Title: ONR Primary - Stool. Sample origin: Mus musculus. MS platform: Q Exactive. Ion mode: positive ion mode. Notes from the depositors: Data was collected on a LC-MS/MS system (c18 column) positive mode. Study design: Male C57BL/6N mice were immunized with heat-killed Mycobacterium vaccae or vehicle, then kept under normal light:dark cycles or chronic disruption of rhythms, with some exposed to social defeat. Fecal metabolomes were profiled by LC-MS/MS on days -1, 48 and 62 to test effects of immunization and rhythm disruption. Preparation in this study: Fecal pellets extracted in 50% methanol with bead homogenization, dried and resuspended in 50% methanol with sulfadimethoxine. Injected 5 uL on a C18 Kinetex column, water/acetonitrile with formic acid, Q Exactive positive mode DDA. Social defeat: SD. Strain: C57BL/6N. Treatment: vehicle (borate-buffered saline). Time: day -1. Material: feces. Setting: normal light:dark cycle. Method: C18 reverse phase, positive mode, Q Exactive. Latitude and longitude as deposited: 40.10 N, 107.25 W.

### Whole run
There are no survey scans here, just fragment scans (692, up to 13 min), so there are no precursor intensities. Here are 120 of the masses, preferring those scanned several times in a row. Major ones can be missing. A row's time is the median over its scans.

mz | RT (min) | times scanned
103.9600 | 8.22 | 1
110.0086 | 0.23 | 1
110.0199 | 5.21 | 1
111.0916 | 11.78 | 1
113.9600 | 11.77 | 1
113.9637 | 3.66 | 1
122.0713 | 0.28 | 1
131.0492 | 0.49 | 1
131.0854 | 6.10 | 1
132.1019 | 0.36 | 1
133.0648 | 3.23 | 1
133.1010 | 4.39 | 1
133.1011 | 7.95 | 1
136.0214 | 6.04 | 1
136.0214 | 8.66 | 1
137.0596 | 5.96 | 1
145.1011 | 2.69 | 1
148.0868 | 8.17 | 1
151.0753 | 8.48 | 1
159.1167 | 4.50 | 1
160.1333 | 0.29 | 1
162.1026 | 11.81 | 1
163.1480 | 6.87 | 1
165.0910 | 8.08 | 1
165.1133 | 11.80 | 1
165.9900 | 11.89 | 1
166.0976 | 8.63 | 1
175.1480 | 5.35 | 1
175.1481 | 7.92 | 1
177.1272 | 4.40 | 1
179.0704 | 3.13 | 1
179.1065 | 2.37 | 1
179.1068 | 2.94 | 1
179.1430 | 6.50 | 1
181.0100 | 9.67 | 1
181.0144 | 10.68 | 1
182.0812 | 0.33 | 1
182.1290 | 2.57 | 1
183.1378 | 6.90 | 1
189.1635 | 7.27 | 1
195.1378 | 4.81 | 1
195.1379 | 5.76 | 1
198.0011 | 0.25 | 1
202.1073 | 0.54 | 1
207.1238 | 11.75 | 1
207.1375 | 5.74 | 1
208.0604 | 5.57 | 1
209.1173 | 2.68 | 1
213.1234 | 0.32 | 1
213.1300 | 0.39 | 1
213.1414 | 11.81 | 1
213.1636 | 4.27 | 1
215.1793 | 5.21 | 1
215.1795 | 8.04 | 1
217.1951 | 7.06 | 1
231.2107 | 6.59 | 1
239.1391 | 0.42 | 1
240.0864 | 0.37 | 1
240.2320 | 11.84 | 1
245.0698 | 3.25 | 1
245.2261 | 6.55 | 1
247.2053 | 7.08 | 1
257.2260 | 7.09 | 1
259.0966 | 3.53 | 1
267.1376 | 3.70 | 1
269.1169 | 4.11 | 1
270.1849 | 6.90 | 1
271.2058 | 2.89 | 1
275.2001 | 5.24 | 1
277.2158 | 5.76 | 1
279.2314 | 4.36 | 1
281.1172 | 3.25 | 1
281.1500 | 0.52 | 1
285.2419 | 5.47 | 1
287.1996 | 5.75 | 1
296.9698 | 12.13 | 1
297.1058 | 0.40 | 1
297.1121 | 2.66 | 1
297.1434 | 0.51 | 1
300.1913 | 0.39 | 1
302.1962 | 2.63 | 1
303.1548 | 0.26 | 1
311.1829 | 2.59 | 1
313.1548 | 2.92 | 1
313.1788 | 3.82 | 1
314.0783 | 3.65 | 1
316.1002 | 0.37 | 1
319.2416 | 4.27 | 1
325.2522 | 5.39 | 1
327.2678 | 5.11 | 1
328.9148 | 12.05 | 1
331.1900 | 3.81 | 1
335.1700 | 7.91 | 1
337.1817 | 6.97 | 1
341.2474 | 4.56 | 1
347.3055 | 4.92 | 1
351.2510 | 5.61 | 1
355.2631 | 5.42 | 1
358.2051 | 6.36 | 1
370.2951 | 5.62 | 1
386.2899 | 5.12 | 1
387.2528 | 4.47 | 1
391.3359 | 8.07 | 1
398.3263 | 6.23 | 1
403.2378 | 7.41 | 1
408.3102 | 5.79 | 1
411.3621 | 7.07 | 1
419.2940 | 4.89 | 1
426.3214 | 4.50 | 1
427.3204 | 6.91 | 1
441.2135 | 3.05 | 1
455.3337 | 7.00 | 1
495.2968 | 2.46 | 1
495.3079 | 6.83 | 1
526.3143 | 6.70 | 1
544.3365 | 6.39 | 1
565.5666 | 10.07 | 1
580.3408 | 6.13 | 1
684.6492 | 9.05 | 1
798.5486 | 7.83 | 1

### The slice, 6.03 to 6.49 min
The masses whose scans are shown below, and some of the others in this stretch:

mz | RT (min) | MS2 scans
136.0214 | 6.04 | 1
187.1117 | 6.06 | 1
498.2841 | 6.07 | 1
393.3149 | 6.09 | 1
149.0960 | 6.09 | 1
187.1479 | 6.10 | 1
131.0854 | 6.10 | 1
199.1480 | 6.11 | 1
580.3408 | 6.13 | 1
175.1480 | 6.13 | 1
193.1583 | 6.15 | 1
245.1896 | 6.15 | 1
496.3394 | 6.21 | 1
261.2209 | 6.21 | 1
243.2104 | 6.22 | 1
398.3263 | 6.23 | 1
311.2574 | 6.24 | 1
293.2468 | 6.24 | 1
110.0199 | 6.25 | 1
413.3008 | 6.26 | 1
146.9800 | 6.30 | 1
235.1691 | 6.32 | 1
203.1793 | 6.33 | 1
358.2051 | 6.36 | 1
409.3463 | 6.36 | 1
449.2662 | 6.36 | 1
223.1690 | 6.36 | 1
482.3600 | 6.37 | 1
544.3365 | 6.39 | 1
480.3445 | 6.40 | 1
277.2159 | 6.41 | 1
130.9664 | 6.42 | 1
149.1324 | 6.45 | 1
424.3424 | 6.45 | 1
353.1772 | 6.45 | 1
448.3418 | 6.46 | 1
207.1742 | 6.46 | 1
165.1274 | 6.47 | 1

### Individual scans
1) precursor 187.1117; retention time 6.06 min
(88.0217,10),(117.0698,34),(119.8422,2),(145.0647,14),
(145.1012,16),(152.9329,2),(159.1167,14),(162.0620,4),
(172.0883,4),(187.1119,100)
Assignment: Composition C13H15O+; not identified further. Confidence 1.00.
Fragment ions:
m/z 117.0698 C9H9+ loss of C4H6O
m/z 145.0647 C10H9O+ loss of C3H6
m/z 145.1012 C11H13+ loss of C2H2O
m/z 159.1167 C12H15+ loss of CO
m/z 172.0883 C12H12O+•
m/z 187.1119 C13H15O+ (precursor)

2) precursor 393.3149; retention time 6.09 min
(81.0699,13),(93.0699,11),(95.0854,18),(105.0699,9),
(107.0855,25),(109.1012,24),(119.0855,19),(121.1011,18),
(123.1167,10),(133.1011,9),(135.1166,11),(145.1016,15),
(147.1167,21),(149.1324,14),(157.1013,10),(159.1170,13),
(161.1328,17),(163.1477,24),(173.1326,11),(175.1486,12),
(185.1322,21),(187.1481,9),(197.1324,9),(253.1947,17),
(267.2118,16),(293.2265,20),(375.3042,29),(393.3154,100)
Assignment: Composition C28H41O+; not identified further. Confidence 0.90.
Fragment ions:
m/z 81.0699 C6H9+
m/z 93.0699 C7H9+
m/z 95.0854 C7H11+
m/z 105.0699 C8H9+
m/z 107.0855 C8H11+
m/z 109.1012 C8H13+
m/z 119.0855 C9H11+
m/z 121.1011 C9H13+
m/z 123.1167 C9H15+
m/z 133.1011 C10H13+
m/z 135.1166 C10H15+
m/z 145.1016 C11H13+
m/z 147.1167 C11H15+
m/z 149.1324 C11H17+
m/z 157.1013 C12H13+
m/z 159.1170 C12H15+
m/z 161.1328 C12H17+
m/z 163.1477 C12H19+
m/z 173.1326 C13H17+
m/z 175.1486 C13H19+
m/z 185.1322 C14H17+
m/z 187.1481 C14H19+
m/z 197.1324 C15H17+
m/z 253.1947 C19H25+
m/z 267.2118 C20H27+
m/z 293.2265 C22H29+
m/z 375.3042 C28H39+ loss of H2O
m/z 393.3154 C28H41O+ (precursor)

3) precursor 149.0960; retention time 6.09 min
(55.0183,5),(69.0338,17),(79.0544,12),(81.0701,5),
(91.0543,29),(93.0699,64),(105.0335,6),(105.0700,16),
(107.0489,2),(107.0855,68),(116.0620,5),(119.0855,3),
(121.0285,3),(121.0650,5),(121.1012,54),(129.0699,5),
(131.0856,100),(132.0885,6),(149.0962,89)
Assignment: Composition C10H13O+; not identified further. Confidence 1.00.
Fragment ions:
m/z 55.0183 C3H3O+ loss of C7H10
m/z 69.0338 C4H5O+ loss of C6H8
m/z 79.0544 C6H7+ loss of C4H6O
m/z 81.0701 C6H9+ loss of C4H4O
m/z 91.0543 C7H7+ loss of C3H6O
m/z 93.0699 C7H9+ loss of C3H4O
m/z 105.0335 C7H5O+ loss of C3H8
m/z 105.0700 C8H9+ loss of C2H4O
m/z 107.0855 C8H11+ loss of C2H2O
m/z 121.0650 C8H9O+ loss of C2H4
m/z 121.1012 C9H13+ loss of CO
m/z 131.0856 C10H11+ loss of H2O
m/z 149.0962 C10H13O+ (precursor)

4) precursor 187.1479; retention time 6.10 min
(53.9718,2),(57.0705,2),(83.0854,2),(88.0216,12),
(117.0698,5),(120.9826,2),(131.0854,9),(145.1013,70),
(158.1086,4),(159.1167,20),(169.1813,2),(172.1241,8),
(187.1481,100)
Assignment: Composition C14H19+; not identified further. Confidence 1.00.
Fragment ions:
m/z 117.0698 C9H9+ loss of C5H10
m/z 131.0854 C10H11+ loss of C4H8
m/z 145.1013 C11H13+ loss of C3H6
m/z 159.1167 C12H15+ loss of C2H4
m/z 172.1241 C13H16+•
m/z 187.1481 C14H19+ (precursor)

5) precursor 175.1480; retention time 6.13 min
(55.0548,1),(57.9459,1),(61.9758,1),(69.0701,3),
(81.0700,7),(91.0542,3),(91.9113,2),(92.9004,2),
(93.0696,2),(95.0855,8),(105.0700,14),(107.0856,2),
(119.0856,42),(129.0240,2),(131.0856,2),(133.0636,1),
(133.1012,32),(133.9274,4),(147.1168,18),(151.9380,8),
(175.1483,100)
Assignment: Composition C13H19+; not identified further. Confidence 1.00.
Fragment ions:
m/z 69.0701 C5H9+
m/z 81.0700 C6H9+ loss of C7H10
m/z 91.0542 C7H7+ loss of C6H12
m/z 93.0696 C7H9+ loss of C6H10
m/z 95.0855 C7H11+ loss of C6H8
m/z 105.0700 C8H9+ loss of C5H10
m/z 107.0856 C8H11+ loss of C5H8
m/z 119.0856 C9H11+ loss of C4H8
m/z 131.0856 C10H11+ loss of C3H8
m/z 133.1012 C10H13+ loss of C3H6
m/z 147.1168 C11H15+ loss of C2H4
m/z 175.1483 C13H19+ (precursor)
Possible structures for C13H20O [M+H-H2O]+ (probability):
2,5,5-trimethyl-1,3,6,7-tetrahydronaphthalen-2-ol, CC1(O)CC=C2C(=CCCC2(C)C)C1 (12%)
CC1=CC2=CC(O)CC(C)(C)C2CC1 (in silico) (3%)
none of these (85%)

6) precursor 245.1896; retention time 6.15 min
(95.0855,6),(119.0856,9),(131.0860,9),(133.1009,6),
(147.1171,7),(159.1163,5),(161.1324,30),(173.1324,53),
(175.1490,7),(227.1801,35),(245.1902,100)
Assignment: Composition C17H25O+; not identified further. Confidence 0.99.
Fragment ions:
m/z 95.0855 C7H11+
m/z 119.0856 C9H11+
m/z 131.0860 C10H11+
m/z 133.1009 C10H13+
m/z 147.1171 C11H15+ loss of C6H10O
m/z 159.1163 C12H15+ loss of C5H10O
m/z 161.1324 C12H17+ loss of C5H8O
m/z 173.1324 C13H17+ loss of C4H8O
m/z 175.1490 C13H19+ loss of C4H6O
m/z 227.1801 C17H23+ loss of H2O
m/z 245.1902 C17H25O+ (precursor)

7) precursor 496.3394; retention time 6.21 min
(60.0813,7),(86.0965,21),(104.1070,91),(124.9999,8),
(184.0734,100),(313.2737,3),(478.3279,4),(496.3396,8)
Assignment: Level 3: LPC 16:0 | C24H50NO7P | [M+H]+.
Fragment ions:
m/z 60.0813 C3H10N+
m/z 86.0965 C5H12N+
m/z 104.1070 C5H14NO+
m/z 124.9999 C2H6O4P+
m/z 184.0734 C5H15NO4P+
m/z 478.3279 C24H49NO6P+ loss of H2O
m/z 496.3396 C24H51NO7P+ (precursor)

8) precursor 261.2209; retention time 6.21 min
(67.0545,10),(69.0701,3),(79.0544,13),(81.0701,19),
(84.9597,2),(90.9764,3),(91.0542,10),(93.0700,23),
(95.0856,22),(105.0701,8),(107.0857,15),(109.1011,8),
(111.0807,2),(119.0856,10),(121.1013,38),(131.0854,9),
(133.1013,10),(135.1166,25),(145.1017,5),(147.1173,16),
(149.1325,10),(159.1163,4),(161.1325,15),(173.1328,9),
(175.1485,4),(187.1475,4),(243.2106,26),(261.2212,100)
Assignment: Composition C18H29O+; not identified further. Confidence 1.00.
Fragment ions:
m/z 67.0545 C5H7+
m/z 69.0701 C5H9+
m/z 79.0544 C6H7+
m/z 81.0701 C6H9+
m/z 91.0542 C7H7+
m/z 93.0700 C7H9+
m/z 95.0856 C7H11+
m/z 105.0701 C8H9+
m/z 107.0857 C8H11+
m/z 109.1011 C8H13+
m/z 111.0807 C7H11O+
m/z 119.0856 C9H11+
m/z 121.1013 C9H13+
m/z 131.0854 C10H11+
m/z 133.1013 C10H13+
m/z 135.1166 C10H15+
m/z 145.1017 C11H13+
m/z 147.1173 C11H15+
m/z 149.1325 C11H17+
m/z 159.1163 C12H15+
m/z 161.1325 C12H17+
m/z 173.1328 C13H17+ loss of C5H12O
m/z 175.1485 C13H19+ loss of C5H10O
m/z 187.1475 C14H19+ loss of C4H10O
m/z 243.2106 C18H27+ loss of H2O
m/z 261.2212 C18H29O+ (precursor)

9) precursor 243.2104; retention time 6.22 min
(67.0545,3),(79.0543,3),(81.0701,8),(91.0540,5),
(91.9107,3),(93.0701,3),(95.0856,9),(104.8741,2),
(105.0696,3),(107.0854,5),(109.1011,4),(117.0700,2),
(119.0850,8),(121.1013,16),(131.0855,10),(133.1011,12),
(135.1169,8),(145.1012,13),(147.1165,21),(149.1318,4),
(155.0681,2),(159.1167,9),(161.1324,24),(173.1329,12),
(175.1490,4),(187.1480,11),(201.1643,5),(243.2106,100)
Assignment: Composition C18H27+; not identified further. Confidence 1.00.
Fragment ions:
m/z 67.0545 C5H7+
m/z 79.0543 C6H7+
m/z 81.0701 C6H9+
m/z 91.0540 C7H7+
m/z 93.0701 C7H9+
m/z 95.0856 C7H11+
m/z 105.0696 C8H9+
m/z 107.0854 C8H11+
m/z 109.1011 C8H13+
m/z 117.0700 C9H9+
m/z 119.0850 C9H11+
m/z 121.1013 C9H13+
m/z 131.0855 C10H11+
m/z 133.1011 C10H13+
m/z 135.1169 C10H15+
m/z 145.1012 C11H13+ loss of C7H14
m/z 147.1165 C11H15+ loss of C7H12
m/z 149.1318 C11H17+ loss of C7H10
m/z 159.1167 C12H15+ loss of C6H12
m/z 161.1324 C12H17+ loss of C6H10
m/z 173.1329 C13H17+ loss of C5H10
m/z 175.1490 C13H19+ loss of C5H8
m/z 187.1480 C14H19+ loss of C4H8
m/z 201.1643 C15H21+ loss of C3H6
m/z 243.2106 C18H27+ (precursor)

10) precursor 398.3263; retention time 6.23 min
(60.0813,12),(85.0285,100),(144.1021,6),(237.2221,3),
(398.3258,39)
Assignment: Composition C23H44NO4+; not identified further. Confidence 1.00.
Fragment ions:
m/z 60.0813 C3H10N+
m/z 85.0285 C4H5O2+
m/z 144.1021 C7H14NO2+
m/z 398.3258 C23H44NO4+ (precursor)

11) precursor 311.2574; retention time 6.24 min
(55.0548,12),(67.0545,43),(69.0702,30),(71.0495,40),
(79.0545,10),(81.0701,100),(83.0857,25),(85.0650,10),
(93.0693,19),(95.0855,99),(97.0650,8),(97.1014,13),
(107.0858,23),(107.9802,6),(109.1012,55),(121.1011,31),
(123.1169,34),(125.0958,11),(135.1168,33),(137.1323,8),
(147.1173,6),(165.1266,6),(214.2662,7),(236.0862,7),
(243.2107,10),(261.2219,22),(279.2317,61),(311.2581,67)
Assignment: Composition C19H35O3+; not identified further. Confidence 1.00.
Fragment ions:
m/z 55.0548 C4H7+
m/z 67.0545 C5H7+
m/z 69.0702 C5H9+
m/z 71.0495 C4H7O+
m/z 79.0545 C6H7+
m/z 81.0701 C6H9+
m/z 83.0857 C6H11+
m/z 85.0650 C5H9O+
m/z 93.0693 C7H9+
m/z 95.0855 C7H11+
m/z 97.0650 C6H9O+
m/z 97.1014 C7H13+
m/z 107.0858 C8H11+
m/z 109.1012 C8H13+
m/z 121.1011 C9H13+
m/z 123.1169 C9H15+
m/z 125.0958 C8H13O+
m/z 135.1168 C10H15+
m/z 137.1323 C10H17+
m/z 147.1173 C11H15+
m/z 165.1266 C11H17O+
m/z 243.2107 C18H27+
m/z 261.2219 C18H29O+
m/z 279.2317 C18H31O2+ loss of CH4O
m/z 311.2581 C19H35O3+ (precursor)

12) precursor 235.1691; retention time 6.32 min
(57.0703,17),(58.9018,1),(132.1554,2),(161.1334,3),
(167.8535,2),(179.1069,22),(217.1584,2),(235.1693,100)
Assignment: Composition C15H23O2+; not identified further. Confidence 1.00.
Fragment ions:
m/z 57.0703 C4H9+
m/z 161.1334 C12H17+ loss of C3H6O2
m/z 179.1069 C11H15O2+ loss of C4H8
m/z 217.1584 C15H21O+ loss of H2O
m/z 235.1693 C15H23O2+ (precursor)

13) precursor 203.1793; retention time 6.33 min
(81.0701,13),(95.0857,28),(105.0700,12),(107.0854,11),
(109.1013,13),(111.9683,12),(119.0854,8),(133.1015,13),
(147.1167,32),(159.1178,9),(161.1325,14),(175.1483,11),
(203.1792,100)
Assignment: Composition C15H23+; not identified further. Confidence 1.00.
Fragment ions:
m/z 81.0701 C6H9+
m/z 95.0857 C7H11+
m/z 105.0700 C8H9+ loss of C7H14
m/z 107.0854 C8H11+ loss of C7H12
m/z 109.1013 C8H13+ loss of C7H10
m/z 119.0854 C9H11+ loss of C6H12
m/z 133.1015 C10H13+ loss of C5H10
m/z 147.1167 C11H15+ loss of C4H8
m/z 159.1178 C12H15+ loss of C3H8
m/z 161.1325 C12H17+ loss of C3H6
m/z 175.1483 C13H19+ loss of C2H4
m/z 203.1792 C15H23+ (precursor)

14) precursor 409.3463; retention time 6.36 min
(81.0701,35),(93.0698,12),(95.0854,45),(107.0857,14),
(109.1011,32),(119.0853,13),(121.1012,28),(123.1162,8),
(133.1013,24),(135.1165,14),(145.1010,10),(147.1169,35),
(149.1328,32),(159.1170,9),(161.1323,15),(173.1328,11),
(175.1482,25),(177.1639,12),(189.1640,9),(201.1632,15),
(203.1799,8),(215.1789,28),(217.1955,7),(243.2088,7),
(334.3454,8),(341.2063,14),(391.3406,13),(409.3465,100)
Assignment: Composition C29H45O+; not identified further. Confidence 1.00.
Fragment ions:
m/z 81.0701 C6H9+
m/z 93.0698 C7H9+
m/z 95.0854 C7H11+
m/z 107.0857 C8H11+
m/z 109.1011 C8H13+
m/z 119.0853 C9H11+
m/z 121.1012 C9H13+
m/z 123.1162 C9H15+
m/z 133.1013 C10H13+
m/z 135.1165 C10H15+
m/z 145.1010 C11H13+
m/z 147.1169 C11H15+
m/z 149.1328 C11H17+
m/z 159.1170 C12H15+
m/z 161.1323 C12H17+
m/z 173.1328 C13H17+
m/z 175.1482 C13H19+
m/z 177.1639 C13H21+
m/z 189.1640 C14H21+
m/z 201.1632 C15H21+
m/z 203.1799 C15H23+
m/z 215.1789 C16H23+
m/z 217.1955 C16H25+
m/z 409.3465 C29H45O+ (precursor)

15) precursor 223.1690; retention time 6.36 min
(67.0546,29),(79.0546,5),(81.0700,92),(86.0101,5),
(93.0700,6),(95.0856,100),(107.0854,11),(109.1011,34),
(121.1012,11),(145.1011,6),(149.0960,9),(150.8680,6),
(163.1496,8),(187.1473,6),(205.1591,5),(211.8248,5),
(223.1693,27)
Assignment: Composition C14H23O2+; not identified further. Confidence 1.00.
Fragment ions:
m/z 67.0546 C5H7+
m/z 79.0546 C6H7+
m/z 81.0700 C6H9+
m/z 93.0700 C7H9+
m/z 95.0856 C7H11+
m/z 107.0854 C8H11+
m/z 109.1011 C8H13+
m/z 121.1012 C9H13+
m/z 145.1011 C11H13+
m/z 149.0960 C10H13O+ loss of C4H10O
m/z 187.1473 C14H19+ loss of 2 H2O
m/z 205.1591 C14H21O+ loss of H2O
m/z 223.1693 C14H23O2+ (precursor)

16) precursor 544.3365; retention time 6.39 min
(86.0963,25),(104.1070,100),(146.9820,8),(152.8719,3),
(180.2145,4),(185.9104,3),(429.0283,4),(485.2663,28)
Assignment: Ion C26H52NNaO7P+, likely [M+Na]+ of C26H52NO7P; structure open. Confidence 0.98.
Fragment ions:
m/z 86.0963 C5H12N+
m/z 104.1070 C5H14NO+
m/z 146.9820 C2H5NaO4P+
m/z 485.2663 C23H43NaO7P+ loss of C3H9N

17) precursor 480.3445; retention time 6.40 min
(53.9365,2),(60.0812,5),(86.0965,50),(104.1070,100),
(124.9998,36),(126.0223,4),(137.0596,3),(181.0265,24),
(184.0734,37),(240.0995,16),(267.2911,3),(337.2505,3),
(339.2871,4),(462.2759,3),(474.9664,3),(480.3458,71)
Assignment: Composition C24H51NO6P+; not identified further. Confidence 1.00. Likely class: Glycerophospholipids.
Fragment ions:
m/z 60.0812 C3H10N+
m/z 86.0965 C5H12N+
m/z 104.1070 C5H14NO+
m/z 124.9998 C2H6O4P+
m/z 181.0265 C5H10O5P+
m/z 184.0734 C5H15NO4P+
m/z 240.0995 C8H19NO5P+
m/z 480.3458 C24H51NO6P+ (precursor)

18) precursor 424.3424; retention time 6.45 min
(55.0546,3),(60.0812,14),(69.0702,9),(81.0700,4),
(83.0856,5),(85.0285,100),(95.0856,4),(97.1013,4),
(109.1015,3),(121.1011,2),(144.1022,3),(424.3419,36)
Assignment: Composition C25H46NO4+; not identified further. Confidence 1.00.
Fragment ions:
m/z 60.0812 C3H10N+
m/z 69.0702 C5H9+
m/z 83.0856 C6H11+
m/z 85.0285 C4H5O2+
m/z 95.0856 C7H11+
m/z 424.3419 C25H46NO4+ (precursor)

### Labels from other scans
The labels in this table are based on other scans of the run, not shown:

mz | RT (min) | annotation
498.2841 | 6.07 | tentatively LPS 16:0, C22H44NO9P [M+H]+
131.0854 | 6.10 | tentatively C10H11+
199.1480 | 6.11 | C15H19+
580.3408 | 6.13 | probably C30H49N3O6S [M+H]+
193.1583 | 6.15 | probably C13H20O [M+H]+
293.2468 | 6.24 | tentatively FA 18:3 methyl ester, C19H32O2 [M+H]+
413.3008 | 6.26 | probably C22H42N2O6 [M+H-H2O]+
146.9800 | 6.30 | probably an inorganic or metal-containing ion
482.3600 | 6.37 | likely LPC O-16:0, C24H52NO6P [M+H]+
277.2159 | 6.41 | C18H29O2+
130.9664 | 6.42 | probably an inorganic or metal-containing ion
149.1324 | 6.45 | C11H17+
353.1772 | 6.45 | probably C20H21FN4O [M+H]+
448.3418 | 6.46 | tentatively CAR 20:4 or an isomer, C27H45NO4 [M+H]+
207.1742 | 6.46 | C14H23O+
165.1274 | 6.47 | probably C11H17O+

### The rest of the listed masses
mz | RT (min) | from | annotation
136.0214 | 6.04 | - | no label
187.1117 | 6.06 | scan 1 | C13H15O+
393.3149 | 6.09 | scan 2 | C28H41O+
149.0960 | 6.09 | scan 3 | C10H13O+
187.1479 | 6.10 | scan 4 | C14H19+
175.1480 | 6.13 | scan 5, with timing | probably [M+H-H2O]+ of the molecule that gives 193.1583 (C13H20O)
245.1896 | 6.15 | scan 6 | C17H25O+
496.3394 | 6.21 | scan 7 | LPC 16:0, C24H50NO7P [M+H]+
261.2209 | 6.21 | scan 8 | C18H29O+
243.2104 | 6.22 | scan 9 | C18H27+
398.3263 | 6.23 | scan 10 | C23H44NO4+
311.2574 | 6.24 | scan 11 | C19H35O3+
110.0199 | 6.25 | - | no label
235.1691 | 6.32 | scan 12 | C15H23O2+
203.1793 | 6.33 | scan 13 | C15H23+
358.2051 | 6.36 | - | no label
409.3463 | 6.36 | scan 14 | C29H45O+
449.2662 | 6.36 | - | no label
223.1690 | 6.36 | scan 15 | C14H23O2+
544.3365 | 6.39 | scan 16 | probably C26H52NO7P [M+Na]+
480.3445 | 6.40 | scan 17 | C24H51NO6P+
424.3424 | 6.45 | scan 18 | C25H46NO4+

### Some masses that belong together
- At 6.15 min, 2 masses probably come from one molecule, C13H20O: 193.1583 [M+H]+ and 175.1480 [M+H-H2O]+.